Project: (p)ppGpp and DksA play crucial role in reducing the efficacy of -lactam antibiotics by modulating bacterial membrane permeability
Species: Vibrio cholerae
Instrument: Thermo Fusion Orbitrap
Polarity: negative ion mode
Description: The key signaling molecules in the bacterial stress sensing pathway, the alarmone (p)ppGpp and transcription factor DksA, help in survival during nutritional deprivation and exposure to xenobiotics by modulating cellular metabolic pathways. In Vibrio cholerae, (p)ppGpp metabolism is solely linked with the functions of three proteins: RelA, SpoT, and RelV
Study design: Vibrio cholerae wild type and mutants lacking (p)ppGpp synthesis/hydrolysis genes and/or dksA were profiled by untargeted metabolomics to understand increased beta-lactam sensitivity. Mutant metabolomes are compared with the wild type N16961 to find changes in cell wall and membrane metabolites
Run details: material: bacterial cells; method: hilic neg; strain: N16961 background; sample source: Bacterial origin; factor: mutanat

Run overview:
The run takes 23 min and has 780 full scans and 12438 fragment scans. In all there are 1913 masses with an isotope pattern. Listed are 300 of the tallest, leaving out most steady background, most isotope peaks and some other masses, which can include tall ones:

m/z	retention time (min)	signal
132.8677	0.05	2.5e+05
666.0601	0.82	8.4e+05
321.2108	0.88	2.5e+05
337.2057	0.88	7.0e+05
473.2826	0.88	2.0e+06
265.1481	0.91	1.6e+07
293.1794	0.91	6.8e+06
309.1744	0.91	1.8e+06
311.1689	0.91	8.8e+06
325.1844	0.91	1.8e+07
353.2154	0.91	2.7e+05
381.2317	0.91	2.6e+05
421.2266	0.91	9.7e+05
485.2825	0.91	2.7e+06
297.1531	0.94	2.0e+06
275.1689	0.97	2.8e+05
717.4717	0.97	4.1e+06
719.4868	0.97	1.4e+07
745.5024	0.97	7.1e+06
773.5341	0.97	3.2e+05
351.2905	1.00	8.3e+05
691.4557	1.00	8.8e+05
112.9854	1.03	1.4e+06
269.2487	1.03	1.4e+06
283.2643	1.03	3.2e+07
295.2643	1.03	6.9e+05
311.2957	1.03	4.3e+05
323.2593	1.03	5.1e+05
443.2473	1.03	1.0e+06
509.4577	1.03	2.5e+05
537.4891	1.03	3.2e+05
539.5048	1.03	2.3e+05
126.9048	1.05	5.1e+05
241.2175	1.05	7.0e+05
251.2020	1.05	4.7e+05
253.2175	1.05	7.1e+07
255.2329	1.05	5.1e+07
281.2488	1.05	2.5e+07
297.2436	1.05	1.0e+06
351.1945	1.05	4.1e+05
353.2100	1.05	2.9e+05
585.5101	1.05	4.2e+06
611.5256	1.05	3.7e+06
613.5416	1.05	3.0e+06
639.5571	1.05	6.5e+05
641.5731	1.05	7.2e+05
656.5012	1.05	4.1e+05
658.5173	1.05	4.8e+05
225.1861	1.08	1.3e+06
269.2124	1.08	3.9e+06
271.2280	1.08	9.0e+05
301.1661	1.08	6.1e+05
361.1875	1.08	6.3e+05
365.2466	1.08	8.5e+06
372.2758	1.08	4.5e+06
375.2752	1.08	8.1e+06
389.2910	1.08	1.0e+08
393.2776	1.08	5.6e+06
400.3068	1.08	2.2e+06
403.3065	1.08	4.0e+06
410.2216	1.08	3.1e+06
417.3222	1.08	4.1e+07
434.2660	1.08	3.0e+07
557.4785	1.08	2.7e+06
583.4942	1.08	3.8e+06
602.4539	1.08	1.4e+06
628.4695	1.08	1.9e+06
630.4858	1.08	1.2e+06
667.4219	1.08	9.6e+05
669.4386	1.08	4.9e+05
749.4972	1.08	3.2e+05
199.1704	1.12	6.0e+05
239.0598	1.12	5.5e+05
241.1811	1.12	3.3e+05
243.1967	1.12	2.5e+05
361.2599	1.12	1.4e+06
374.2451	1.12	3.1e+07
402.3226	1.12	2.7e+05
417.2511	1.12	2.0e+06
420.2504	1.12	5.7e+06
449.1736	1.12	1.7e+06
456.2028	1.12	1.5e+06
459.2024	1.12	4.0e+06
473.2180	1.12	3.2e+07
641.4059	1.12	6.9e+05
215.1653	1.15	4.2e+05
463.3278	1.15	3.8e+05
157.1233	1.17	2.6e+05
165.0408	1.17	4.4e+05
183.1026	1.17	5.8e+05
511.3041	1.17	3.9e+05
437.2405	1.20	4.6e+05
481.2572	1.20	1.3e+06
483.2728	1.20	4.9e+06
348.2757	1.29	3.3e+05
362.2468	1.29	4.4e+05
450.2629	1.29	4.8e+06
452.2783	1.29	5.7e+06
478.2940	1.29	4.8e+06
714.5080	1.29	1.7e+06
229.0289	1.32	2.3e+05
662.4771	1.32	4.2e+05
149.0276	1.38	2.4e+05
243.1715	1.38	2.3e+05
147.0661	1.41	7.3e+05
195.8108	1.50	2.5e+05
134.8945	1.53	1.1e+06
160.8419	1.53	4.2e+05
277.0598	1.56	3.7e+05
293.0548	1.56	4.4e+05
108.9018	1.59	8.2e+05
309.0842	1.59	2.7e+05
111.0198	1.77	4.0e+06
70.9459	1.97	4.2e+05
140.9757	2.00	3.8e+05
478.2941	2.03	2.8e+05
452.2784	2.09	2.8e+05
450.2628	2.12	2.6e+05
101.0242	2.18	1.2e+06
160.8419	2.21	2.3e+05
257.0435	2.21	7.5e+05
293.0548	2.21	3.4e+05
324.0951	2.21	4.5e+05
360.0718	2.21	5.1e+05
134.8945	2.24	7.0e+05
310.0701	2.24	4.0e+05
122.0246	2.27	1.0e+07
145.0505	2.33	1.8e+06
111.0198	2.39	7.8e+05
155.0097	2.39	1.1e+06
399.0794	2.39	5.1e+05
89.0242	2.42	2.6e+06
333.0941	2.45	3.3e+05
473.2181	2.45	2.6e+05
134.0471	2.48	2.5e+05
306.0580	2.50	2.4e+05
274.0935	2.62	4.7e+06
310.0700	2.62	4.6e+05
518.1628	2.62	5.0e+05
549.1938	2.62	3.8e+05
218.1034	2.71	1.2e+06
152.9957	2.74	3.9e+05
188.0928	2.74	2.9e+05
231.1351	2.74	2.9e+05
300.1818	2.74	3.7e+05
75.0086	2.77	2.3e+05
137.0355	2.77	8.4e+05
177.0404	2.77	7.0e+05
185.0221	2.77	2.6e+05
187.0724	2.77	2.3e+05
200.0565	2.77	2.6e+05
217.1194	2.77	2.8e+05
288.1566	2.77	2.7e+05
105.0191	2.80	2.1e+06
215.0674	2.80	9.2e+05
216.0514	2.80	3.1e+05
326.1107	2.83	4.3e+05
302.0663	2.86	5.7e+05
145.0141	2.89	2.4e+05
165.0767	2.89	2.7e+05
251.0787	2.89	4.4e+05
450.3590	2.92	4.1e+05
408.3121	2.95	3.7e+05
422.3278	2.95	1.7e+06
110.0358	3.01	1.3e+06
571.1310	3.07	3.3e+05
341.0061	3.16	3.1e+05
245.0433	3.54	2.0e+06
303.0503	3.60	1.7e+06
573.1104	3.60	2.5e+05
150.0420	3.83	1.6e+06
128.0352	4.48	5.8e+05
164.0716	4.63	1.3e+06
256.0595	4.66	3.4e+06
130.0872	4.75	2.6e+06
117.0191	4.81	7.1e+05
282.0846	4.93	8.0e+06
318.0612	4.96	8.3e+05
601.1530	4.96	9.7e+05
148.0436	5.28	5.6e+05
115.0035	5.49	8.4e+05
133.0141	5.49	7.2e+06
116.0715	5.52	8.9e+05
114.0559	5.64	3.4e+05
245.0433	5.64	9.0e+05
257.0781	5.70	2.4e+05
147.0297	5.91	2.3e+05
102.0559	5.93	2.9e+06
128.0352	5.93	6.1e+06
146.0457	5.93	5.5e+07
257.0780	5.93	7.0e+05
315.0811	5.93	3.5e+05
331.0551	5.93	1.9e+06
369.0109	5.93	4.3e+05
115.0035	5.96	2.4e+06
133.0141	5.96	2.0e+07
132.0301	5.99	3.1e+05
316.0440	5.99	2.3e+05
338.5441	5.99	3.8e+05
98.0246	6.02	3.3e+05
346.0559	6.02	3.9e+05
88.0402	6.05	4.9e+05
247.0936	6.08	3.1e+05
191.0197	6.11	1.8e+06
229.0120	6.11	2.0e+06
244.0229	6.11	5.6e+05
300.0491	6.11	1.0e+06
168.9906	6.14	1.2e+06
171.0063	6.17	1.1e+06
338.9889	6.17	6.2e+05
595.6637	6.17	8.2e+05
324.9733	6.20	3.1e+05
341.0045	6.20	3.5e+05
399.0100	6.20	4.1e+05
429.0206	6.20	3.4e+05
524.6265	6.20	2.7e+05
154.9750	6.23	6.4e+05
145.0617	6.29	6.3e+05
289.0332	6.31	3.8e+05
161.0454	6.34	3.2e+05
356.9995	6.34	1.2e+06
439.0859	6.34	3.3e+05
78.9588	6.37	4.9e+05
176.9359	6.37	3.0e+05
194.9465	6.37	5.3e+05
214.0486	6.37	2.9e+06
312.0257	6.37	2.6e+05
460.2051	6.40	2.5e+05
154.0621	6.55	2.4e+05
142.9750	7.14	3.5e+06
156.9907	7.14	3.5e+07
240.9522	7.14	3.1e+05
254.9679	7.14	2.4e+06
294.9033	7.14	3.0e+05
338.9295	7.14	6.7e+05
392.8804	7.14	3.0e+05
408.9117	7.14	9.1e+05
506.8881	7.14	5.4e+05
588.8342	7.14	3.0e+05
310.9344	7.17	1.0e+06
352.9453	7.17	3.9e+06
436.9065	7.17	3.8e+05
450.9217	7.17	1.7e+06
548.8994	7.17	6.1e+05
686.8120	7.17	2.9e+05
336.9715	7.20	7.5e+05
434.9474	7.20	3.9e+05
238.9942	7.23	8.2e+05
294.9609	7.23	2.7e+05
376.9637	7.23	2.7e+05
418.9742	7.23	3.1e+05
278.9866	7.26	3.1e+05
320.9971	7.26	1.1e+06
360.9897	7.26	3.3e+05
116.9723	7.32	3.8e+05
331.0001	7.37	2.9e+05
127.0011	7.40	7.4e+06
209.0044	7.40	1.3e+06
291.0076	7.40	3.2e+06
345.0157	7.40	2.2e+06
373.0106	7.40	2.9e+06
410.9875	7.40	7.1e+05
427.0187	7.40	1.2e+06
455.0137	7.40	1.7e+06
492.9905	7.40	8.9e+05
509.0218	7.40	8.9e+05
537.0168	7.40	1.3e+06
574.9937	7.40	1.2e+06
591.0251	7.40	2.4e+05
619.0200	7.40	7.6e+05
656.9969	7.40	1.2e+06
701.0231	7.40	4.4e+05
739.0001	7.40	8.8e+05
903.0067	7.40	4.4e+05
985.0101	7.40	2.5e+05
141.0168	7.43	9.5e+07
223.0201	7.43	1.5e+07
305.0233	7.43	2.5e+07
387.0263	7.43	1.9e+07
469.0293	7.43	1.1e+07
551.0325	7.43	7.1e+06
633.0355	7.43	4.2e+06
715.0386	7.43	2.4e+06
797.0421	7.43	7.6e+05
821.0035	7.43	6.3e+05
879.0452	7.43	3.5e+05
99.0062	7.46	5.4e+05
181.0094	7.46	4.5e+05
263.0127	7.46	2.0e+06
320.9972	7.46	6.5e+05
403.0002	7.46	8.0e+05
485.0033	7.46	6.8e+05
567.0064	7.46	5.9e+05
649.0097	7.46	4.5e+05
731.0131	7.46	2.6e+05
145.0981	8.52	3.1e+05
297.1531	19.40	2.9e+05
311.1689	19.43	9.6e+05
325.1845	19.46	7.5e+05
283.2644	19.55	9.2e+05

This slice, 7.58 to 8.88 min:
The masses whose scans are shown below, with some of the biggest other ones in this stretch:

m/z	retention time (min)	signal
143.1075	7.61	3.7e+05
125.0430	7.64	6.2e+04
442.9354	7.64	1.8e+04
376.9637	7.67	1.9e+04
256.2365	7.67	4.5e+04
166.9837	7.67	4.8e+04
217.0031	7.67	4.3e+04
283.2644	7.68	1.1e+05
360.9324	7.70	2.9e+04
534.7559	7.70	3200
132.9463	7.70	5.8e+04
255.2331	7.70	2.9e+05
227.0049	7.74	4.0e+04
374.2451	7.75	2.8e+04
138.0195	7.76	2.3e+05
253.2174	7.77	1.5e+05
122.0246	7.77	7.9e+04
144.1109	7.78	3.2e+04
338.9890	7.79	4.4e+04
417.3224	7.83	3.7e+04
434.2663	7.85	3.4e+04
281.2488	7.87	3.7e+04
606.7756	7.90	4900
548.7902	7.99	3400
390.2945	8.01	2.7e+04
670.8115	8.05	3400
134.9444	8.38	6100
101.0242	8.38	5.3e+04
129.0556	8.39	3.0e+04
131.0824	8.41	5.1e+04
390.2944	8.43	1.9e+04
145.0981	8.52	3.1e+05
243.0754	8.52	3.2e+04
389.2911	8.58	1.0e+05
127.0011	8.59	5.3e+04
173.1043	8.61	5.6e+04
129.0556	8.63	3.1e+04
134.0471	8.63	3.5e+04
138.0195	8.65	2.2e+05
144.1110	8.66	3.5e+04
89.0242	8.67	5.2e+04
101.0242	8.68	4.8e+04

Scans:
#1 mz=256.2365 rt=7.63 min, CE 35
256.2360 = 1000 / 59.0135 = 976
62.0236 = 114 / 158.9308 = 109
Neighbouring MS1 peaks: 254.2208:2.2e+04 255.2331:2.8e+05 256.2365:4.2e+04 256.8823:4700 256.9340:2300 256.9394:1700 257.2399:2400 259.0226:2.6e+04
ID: C16H31O2-; most likely C16H32O2 as [M-H]-. No structure assigned. The selected precursor is its M+1 isotope peak.

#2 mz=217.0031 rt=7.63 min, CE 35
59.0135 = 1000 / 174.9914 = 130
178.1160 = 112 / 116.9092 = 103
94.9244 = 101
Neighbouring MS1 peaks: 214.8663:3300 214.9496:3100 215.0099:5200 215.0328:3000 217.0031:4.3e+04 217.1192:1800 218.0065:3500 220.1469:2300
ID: Losses from the precursor: C2H2O to 174.9914.

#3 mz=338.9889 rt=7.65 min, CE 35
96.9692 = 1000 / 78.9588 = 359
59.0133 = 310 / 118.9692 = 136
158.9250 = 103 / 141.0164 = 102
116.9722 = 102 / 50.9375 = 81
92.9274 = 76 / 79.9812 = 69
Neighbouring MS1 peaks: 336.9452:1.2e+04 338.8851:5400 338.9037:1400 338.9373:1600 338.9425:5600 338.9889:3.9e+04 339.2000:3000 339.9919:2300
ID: C6H13O12P2-; most likely C6H14O12P2 as [M-H]-. No structure assigned.
Peak formulas, by exact mass:
- 96.9692 = H2O4P-
- 78.9588 = O3P-
- 59.0133 = C2H3O2-
Candidates for C6H14O12P2 [M-H]-, with the chance of each:
- 1,6-di-O-phosphono-fructose, O=C(COP(=O)(O)O)C(O)C(O)C(O)COP(=O)(O)O (23%)
- Fosfructose, O=P(O)(O)OCC1OC(O)(COP(=O)(O)O)C(O)C1O (11%)
- Glucose-1,6-diphosphate, O=P(O)(O)OCC1OC(OP(=O)(O)O)C(O)C(O)C1O (9%)
- Fructose 2,6-bisphosphate, O=P(O)(O)OCC1OC(CO)(OP(=O)(O)O)C(O)C1O (5%)
- not listed (52%)

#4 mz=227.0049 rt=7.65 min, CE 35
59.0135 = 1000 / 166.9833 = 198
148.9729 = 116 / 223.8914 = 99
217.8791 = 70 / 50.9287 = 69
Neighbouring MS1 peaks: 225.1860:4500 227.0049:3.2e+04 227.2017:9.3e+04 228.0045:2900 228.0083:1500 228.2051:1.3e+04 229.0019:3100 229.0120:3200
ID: Candidate ion formulas, none certain: C6H11O5S2- 0.62. The first would be C6H12O5S2 as [M-H]-. Under C6H11O5S2-: assigned ions: 166.9833 C4H7O3S2-, 148.9729 C4H5O2S2-, 59.0135 C2H3O2-. The spectrum may be mixed.

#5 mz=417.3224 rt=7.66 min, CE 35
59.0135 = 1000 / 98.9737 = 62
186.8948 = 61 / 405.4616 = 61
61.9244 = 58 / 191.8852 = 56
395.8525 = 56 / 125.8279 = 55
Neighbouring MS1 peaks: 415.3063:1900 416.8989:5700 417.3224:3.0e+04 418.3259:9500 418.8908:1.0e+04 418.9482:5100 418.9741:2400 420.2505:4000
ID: Best ion formula, uncertain: C23H45O6-.
Peak formulas, by exact mass:
- 59.0135 = C2H3O2-

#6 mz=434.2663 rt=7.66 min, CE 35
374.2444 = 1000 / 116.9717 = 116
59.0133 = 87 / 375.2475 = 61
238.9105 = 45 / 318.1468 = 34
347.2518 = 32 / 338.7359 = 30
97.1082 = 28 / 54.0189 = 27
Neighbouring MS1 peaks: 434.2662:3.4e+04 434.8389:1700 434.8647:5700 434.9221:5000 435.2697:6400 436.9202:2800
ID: Losses from the precursor: C2H4O2 to 374.2444. Candidate ion formulas, none certain: C21H41NO6P- 0.42; C23H36N3O5- 0.24.

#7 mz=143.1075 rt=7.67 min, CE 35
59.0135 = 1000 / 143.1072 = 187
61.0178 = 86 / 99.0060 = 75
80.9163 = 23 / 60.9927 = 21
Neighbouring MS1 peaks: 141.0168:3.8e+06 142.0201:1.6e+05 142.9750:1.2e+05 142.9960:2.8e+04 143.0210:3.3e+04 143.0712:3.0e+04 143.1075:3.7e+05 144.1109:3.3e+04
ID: C8H15O2-; most likely C8H16O2 as [M-H]-. No structure assigned.
Peak formulas, by exact mass:
- 143.1072 = C8H15O2- precursor
- 59.0135 = C2H3O2-
Candidates for C8H16O2 [M-H]-, with the chance of each:
- octanoate, CCCCCCCC(=O)O (27%)
- Hexyl acetate, CCCCCCOC(C)=O (6%)
- not listed (67%)

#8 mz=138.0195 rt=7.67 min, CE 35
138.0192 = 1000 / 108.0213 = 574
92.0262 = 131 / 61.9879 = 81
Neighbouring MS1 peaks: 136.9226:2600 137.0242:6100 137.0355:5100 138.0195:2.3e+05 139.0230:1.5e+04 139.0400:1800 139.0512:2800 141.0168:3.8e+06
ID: Composition C6H4NO3-; not identified further.

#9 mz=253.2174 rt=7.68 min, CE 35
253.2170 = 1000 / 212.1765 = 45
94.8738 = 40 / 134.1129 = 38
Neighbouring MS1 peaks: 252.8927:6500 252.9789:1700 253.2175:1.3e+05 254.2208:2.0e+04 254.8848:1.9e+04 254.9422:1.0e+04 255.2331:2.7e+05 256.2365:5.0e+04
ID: Composition C16H29O2-; not identified further.

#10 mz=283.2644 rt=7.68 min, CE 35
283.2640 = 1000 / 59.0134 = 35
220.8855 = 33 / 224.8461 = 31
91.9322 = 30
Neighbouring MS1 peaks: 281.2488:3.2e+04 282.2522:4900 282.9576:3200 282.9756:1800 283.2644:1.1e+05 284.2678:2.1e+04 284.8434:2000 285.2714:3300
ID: C18H35O2-; most likely C18H36O2 as [M-H]-. No structure assigned.

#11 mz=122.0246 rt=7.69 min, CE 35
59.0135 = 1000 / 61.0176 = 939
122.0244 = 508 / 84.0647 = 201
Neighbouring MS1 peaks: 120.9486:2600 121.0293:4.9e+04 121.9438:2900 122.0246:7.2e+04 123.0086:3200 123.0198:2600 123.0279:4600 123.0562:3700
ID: Composition C6H4NO2-; not identified further. This scan alone may not settle the call.

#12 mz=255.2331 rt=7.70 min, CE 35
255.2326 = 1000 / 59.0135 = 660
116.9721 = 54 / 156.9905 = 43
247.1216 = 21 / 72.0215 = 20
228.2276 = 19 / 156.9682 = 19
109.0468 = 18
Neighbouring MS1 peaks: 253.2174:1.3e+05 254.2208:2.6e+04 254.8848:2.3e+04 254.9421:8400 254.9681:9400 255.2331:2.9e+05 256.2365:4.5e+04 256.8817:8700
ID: C16H31O2-; most likely C16H32O2 as [M-H]-. No structure assigned.
Peak formulas, by exact mass:
- 255.2326 = C16H31O2- precursor
- 59.0135 = C2H3O2-
Candidates for C16H32O2 [M-H]-, with the chance of each:
- Palmitic acid, CCCCCCCCCCCCCCCC(=O)O (35%)
- Tetradecyl acetate, CCCCCCCCCCCCCCOC(C)=O (11%)
- not listed (54%)

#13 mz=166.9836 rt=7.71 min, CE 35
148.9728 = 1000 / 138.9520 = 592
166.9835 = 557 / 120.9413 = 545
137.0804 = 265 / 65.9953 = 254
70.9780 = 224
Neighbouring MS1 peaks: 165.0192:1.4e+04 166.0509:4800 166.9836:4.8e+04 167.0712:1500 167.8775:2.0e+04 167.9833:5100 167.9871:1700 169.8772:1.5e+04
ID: Reads as inorganic or metal-containing ion. This scan alone may not settle the call.

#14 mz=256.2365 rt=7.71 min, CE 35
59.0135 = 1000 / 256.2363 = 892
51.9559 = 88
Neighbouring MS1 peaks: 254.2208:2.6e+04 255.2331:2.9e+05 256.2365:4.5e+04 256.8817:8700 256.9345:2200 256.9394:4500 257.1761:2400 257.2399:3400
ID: C16H31O2-; most likely C16H32O2 as [M-H]-. No structure assigned. The selected precursor is its M+1 isotope peak.

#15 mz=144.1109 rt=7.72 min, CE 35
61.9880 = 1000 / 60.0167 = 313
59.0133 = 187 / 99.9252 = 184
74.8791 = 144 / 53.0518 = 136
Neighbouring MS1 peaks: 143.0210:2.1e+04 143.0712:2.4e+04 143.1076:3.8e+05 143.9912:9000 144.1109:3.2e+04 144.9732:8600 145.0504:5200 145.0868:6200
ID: Composition C8H15O2-; not identified further. The selected precursor is its M+1 isotope peak.

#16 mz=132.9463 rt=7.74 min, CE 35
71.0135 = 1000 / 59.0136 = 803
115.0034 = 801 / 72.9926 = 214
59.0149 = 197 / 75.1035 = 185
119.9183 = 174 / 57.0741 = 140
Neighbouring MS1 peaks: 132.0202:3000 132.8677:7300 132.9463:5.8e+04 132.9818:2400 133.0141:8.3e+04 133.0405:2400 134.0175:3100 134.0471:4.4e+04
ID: Not annotated. The spectrum may be mixed.

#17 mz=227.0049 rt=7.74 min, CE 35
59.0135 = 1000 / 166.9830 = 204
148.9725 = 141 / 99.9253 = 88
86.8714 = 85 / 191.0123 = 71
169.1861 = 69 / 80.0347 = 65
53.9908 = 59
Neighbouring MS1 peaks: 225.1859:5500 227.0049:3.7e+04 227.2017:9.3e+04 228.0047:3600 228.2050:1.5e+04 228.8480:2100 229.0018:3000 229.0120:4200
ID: No annotation. The spectrum may be mixed.

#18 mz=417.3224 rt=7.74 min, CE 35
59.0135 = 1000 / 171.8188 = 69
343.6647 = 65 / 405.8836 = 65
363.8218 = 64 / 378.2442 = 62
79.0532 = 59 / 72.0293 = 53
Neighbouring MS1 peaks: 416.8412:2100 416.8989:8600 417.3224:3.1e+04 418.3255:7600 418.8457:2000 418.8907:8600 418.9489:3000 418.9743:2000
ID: Best ion formula, uncertain: C23H45O6-.
Peak formulas, by exact mass:
- 59.0135 = C2H3O2-

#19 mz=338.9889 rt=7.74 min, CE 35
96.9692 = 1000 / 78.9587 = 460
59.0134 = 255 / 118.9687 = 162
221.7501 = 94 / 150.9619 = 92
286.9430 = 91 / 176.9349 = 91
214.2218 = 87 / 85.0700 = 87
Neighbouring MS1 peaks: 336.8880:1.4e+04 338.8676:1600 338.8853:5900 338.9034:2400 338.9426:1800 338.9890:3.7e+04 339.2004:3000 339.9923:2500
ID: C6H13O12P2-; most likely C6H14O12P2 as [M-H]-. No structure assigned. This scan alone may not settle the call.
Peak formulas, by exact mass:
- 96.9692 = H2O4P-
- 78.9587 = O3P-
- 59.0134 = C2H3O2-
Candidates for C6H14O12P2 [M-H]-, with the chance of each:
- 1,6-di-O-phosphono-fructose, O=C(COP(=O)(O)O)C(O)C(O)C(O)COP(=O)(O)O (16%)
- Fructose 2,6-bisphosphate, O=P(O)(O)OCC1OC(CO)(OP(=O)(O)O)C(O)C1O (9%)
- Fosfructose, O=P(O)(O)OCC1OC(O)(COP(=O)(O)O)C(O)C1O (8%)
- Glucose-1,6-diphosphate, O=P(O)(O)OCC1OC(OP(=O)(O)O)C(O)C(O)C1O (8%)
- O=C(C(CO)OP(=O)(O)O)C(O)C(O)COP(=O)(O)O (5%)
- not listed (54%)

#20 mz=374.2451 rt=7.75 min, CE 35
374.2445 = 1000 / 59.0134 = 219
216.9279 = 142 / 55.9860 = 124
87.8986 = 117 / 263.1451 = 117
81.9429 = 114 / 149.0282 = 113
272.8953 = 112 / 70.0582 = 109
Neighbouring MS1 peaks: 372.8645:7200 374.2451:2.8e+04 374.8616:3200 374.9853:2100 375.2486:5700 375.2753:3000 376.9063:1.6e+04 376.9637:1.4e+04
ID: Best ion formula, uncertain: C21H32N3O3-. Another ion of the same compound would help confirm this.

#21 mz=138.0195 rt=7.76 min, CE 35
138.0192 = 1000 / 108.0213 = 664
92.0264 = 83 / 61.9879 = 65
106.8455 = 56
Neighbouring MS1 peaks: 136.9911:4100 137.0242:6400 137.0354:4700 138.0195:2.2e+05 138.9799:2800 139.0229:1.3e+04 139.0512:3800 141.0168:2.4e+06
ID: C6H4NO3-; most likely C6H5NO3 as [M-H]-. No structure assigned.

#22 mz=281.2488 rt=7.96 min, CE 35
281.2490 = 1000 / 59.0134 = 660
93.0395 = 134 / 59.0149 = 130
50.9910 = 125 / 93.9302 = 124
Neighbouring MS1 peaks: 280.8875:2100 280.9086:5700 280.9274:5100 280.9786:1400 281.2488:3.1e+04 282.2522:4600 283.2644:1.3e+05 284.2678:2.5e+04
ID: Composition C18H33O2-; not identified further.
Peak formulas, by exact mass:
- 281.2490 = C18H33O2- precursor
- 59.0134 = C2H3O2-

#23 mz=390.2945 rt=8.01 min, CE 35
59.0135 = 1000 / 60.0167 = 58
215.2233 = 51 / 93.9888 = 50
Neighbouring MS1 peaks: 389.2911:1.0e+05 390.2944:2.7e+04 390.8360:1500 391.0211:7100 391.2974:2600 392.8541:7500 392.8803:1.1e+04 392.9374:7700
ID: Composition C21H41O6-; not identified further. The selected precursor is its M+1 isotope peak.

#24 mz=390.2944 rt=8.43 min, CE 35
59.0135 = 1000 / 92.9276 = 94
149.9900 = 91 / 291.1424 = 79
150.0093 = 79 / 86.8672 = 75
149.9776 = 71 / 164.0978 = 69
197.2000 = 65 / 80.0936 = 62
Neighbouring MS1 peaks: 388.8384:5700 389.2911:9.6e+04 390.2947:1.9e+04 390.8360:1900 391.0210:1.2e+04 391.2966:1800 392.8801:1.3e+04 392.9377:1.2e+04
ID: Composition C21H41O6-; not identified further. The selected precursor is its M+1 isotope peak.

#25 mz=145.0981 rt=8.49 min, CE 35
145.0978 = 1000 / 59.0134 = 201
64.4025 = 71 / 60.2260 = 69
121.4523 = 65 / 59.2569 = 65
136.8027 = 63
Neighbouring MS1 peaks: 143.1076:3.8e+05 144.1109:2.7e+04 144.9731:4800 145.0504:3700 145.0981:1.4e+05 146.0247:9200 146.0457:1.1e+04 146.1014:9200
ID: Composition C6H13N2O2-; not identified further. This scan alone may not settle the call.

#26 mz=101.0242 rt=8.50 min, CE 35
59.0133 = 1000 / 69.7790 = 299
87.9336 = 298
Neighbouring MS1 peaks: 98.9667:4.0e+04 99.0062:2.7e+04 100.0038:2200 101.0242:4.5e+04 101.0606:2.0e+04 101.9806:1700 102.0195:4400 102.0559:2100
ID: Composition C4H5O3-; not identified further. This scan alone may not settle the call.
Peak formulas, by exact mass:
- 59.0133 = C2H3O2-

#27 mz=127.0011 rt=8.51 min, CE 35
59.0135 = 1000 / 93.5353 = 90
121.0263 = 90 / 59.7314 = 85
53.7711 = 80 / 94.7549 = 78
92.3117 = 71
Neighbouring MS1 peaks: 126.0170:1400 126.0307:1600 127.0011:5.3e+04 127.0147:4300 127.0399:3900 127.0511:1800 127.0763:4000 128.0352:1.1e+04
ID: Best ion formula, uncertain: C3H4NaO4-. Another ion of the same compound would help confirm this.
Peak formulas, by exact mass:
- 59.0135 = C2H3O2-

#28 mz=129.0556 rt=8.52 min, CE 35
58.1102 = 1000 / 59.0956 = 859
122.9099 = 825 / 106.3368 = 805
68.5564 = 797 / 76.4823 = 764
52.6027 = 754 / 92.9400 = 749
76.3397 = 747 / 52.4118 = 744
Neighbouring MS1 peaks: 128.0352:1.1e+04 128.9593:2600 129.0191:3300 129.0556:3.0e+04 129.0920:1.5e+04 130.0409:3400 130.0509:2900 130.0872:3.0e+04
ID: Composition C6H9O3-; not identified further. This scan alone may not settle the call. Some main peaks are unassigned, so the spectrum may be mixed.

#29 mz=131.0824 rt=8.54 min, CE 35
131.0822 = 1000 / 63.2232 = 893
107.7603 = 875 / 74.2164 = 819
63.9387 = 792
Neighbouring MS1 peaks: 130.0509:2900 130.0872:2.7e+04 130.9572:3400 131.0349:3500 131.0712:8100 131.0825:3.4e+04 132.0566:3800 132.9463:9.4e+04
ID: Best ion formula, uncertain: C5H11N2O2-. This scan alone may not settle the call. Some main peaks are unassigned, so the spectrum may be mixed.

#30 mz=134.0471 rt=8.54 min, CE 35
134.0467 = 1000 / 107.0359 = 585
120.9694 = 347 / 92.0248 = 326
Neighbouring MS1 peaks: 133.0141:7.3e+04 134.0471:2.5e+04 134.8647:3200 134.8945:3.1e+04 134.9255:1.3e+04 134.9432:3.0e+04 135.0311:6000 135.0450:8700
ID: Composition C5H4N5-; not identified further.
Peak formulas, by exact mass:
- 134.0467 = C5H4N5- precursor
- 107.0359 = C4H3N4-
- 92.0248 = C4H2N3-

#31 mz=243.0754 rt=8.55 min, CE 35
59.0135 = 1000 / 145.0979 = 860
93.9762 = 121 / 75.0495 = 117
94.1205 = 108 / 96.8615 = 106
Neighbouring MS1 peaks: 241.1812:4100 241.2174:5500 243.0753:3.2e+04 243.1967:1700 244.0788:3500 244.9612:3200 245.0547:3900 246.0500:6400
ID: Losses from the precursor: H3PO4 to 145.0979. Candidate ion formulas, none certain: C6H16N2O6P- 0.65. The first would be C6H17N2O6P as [M-H]-. Under C6H16N2O6P-: assigned ions: 145.0979 C6H13N2O2-, 59.0135 C2H3O2-.

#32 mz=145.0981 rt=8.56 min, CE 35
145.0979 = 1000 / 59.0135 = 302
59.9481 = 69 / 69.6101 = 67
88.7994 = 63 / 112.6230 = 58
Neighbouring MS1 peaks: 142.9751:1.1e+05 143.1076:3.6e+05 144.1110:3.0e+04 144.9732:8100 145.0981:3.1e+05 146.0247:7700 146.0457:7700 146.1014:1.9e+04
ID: C6H13N2O2-; most likely C6H14N2O2 as [M-H]-. No structure assigned. This scan alone may not settle the call.
Peak formulas, by exact mass:
- 145.0979 = C6H13N2O2- precursor
- 59.0135 = C2H3O2-

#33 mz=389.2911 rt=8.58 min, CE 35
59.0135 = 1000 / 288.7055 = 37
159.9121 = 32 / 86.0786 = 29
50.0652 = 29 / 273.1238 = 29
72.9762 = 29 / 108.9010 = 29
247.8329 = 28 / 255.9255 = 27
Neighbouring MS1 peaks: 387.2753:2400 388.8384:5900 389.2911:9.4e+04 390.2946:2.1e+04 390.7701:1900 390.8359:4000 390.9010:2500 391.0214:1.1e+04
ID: Best ion formula, uncertain: C21H41O6-.
Peak formulas, by exact mass:
- 59.0135 = C2H3O2-

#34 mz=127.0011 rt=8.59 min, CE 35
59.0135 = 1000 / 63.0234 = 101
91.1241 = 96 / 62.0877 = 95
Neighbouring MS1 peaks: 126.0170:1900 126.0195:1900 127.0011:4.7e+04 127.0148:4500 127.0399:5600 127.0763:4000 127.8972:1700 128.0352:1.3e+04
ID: Best ion formula, uncertain: C3H4NaO4-. Another ion of the same compound would help confirm this.
Peak formulas, by exact mass:
- 59.0135 = C2H3O2-

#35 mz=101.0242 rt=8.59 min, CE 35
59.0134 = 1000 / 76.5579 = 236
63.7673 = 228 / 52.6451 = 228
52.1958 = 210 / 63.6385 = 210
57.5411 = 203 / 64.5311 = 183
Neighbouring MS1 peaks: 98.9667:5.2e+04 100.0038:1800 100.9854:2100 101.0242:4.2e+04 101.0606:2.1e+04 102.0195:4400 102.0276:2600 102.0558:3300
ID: Composition C4H5O3-; not identified further. This scan alone may not settle the call. Some main peaks are unassigned, so the spectrum may be mixed.

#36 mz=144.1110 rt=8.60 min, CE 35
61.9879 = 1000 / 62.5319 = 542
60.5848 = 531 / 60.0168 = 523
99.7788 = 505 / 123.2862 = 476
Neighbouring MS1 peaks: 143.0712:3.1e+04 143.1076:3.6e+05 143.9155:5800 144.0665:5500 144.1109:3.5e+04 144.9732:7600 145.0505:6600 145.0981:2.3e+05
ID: Best ion formula, uncertain: C8H15O2-. The selected precursor is its M+1 isotope peak.

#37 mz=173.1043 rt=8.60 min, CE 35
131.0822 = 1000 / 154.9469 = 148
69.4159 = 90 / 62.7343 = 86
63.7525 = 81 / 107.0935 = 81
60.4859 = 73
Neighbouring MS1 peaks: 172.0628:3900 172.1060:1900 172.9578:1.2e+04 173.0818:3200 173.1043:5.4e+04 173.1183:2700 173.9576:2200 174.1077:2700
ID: C6H13N4O2-; most likely C6H14N4O2 as [M-H]-. No structure assigned.
Peak formulas, by exact mass:
- 131.0822 = C5H11N2O2-
Candidates for C6H14N4O2 [M-H]-, with the chance of each:
- Arginine, NC(N)=NCCCC(N)C(=O)O (15%)
- not listed (85%)

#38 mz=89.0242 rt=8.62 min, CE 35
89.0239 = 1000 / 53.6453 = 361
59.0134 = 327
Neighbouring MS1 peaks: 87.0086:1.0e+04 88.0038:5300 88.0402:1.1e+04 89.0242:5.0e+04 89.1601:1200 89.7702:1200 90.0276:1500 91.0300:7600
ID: Composition C3H5O3-; not identified further. This scan alone may not settle the call.

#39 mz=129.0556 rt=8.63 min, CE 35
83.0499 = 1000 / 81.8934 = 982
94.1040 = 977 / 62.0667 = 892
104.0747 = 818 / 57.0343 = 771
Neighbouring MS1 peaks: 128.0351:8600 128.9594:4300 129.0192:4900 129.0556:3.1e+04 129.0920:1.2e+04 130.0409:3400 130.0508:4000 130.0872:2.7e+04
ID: Best ion formula, uncertain: C6H9O3-. Some main peaks are unassigned, so the spectrum may be mixed.

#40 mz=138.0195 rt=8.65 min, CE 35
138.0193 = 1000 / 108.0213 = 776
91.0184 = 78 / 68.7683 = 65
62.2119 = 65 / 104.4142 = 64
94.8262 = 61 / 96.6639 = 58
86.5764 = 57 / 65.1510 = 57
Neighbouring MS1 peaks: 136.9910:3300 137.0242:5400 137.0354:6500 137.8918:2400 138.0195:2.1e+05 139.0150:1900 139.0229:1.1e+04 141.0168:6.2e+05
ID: C6H4NO3-; most likely C6H5NO3 as [M-H]-. No structure assigned.

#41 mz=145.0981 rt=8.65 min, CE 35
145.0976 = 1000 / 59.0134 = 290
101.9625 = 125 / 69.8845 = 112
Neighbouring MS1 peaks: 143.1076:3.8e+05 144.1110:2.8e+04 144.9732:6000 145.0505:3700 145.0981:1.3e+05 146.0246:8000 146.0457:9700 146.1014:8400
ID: C6H13N2O2-; most likely C6H14N2O2 as [M-H]-. No structure assigned.
Peak formulas, by exact mass:
- 145.0976 = C6H13N2O2- precursor
- 59.0134 = C2H3O2-

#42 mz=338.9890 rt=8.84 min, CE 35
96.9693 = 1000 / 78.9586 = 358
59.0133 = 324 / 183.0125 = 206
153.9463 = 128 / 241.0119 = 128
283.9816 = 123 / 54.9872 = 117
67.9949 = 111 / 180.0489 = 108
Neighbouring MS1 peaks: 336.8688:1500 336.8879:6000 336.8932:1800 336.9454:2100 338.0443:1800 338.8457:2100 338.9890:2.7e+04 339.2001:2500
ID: C6H13O12P2-; most likely C6H14O12P2 as [M-H]-. No structure assigned.
Peak formulas, by exact mass:
- 241.0119 = C6H10O8P-
- 96.9693 = H2O4P-
- 78.9586 = O3P-
- 59.0133 = C2H3O2-
Candidates for C6H14O12P2 [M-H]-, with the chance of each:
- 1,6-di-O-phosphono-fructose, O=C(COP(=O)(O)O)C(O)C(O)C(O)COP(=O)(O)O (18%)
- Fructose 2,6-bisphosphate, O=P(O)(O)OCC1OC(CO)(OP(=O)(O)O)C(O)C1O (10%)
- Fosfructose, O=P(O)(O)OCC1OC(O)(COP(=O)(O)O)C(O)C1O (9%)
- Glucose-1,6-diphosphate, O=P(O)(O)OCC1OC(OP(=O)(O)O)C(O)C(O)C1O (9%)
- O=C(C(CO)OP(=O)(O)O)C(O)C(O)COP(=O)(O)O (6%)
- not listed (48%)

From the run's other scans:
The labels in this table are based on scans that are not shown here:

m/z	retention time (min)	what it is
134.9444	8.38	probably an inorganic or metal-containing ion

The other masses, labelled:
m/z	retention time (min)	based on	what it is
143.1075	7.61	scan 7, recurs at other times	probably C8H16O2 [M-H]- (perhaps background, or a peak's tail)
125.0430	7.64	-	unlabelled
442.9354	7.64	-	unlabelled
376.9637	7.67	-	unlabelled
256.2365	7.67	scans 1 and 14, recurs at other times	perhaps an isotope peak of C16H31O2- (perhaps background, or a peak's tail)
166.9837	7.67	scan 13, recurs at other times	probably an inorganic or metal-containing ion (perhaps background, or a peak's tail)
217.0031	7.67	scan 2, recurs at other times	unlabelled (perhaps background, or a peak's tail)
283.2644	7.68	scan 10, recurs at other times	probably C18H36O2 [M-H]- (perhaps background, or a peak's tail)
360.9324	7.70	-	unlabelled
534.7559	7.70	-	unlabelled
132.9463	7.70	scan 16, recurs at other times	unlabelled (perhaps background, or a peak's tail)
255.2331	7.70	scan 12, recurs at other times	probably C16H32O2 [M-H]- (perhaps background, or a peak's tail)
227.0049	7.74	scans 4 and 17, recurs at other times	unlabelled (perhaps background, or a peak's tail)
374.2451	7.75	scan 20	tentatively C21H32N3O3-
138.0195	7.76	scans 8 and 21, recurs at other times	probably C6H5NO3 [M-H]- (perhaps background, or a peak's tail)
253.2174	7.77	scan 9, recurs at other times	probably C16H29O2- (perhaps background, or a peak's tail)
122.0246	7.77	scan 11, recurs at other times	probably C6H4NO2- (perhaps background, or a peak's tail)
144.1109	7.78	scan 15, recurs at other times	perhaps an isotope peak of C8H15O2- (perhaps background, or a peak's tail)
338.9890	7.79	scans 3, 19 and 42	probably C6H14O12P2 [M-H]-
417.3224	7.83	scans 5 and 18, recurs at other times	tentatively C23H45O6- (perhaps background, or a peak's tail)
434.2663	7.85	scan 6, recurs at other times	unlabelled (perhaps background, or a peak's tail)
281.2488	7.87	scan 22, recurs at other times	C18H33O2- (perhaps background, or a peak's tail)
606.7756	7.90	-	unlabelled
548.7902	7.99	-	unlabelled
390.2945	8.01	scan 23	perhaps an isotope peak of C21H41O6-
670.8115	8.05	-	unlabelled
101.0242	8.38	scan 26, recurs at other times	probably C4H5O3- (perhaps background, or a peak's tail)
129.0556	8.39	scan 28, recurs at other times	probably C6H9O3- (the spectrum may be mixed) (perhaps background, or a peak's tail)
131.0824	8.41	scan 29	tentatively C5H11N2O2- (the spectrum may be mixed)
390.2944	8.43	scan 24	perhaps an isotope peak of C21H41O6-
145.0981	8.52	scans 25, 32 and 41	probably C6H14N2O2 [M-H]-
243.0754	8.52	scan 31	unlabelled
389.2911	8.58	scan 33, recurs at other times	tentatively C21H41O6- (perhaps background, or a peak's tail)
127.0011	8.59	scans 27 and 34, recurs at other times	tentatively C3H4NaO4- (perhaps background, or a peak's tail)
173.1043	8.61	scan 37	probably C6H14N4O2 [M-H]-
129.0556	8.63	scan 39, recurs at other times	tentatively C6H9O3- (the spectrum may be mixed) (perhaps background, or a peak's tail)
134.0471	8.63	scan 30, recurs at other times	C5H4N5- (perhaps background, or a peak's tail)
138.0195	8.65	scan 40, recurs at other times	probably C6H5NO3 [M-H]- (perhaps background, or a peak's tail)
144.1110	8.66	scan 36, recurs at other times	perhaps an isotope peak of C8H15O2- (perhaps background, or a peak's tail)
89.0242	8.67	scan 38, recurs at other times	probably C3H5O3- (perhaps background, or a peak's tail)
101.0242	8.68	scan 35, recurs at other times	probably C4H5O3- (the spectrum may be mixed) (perhaps background, or a peak's tail)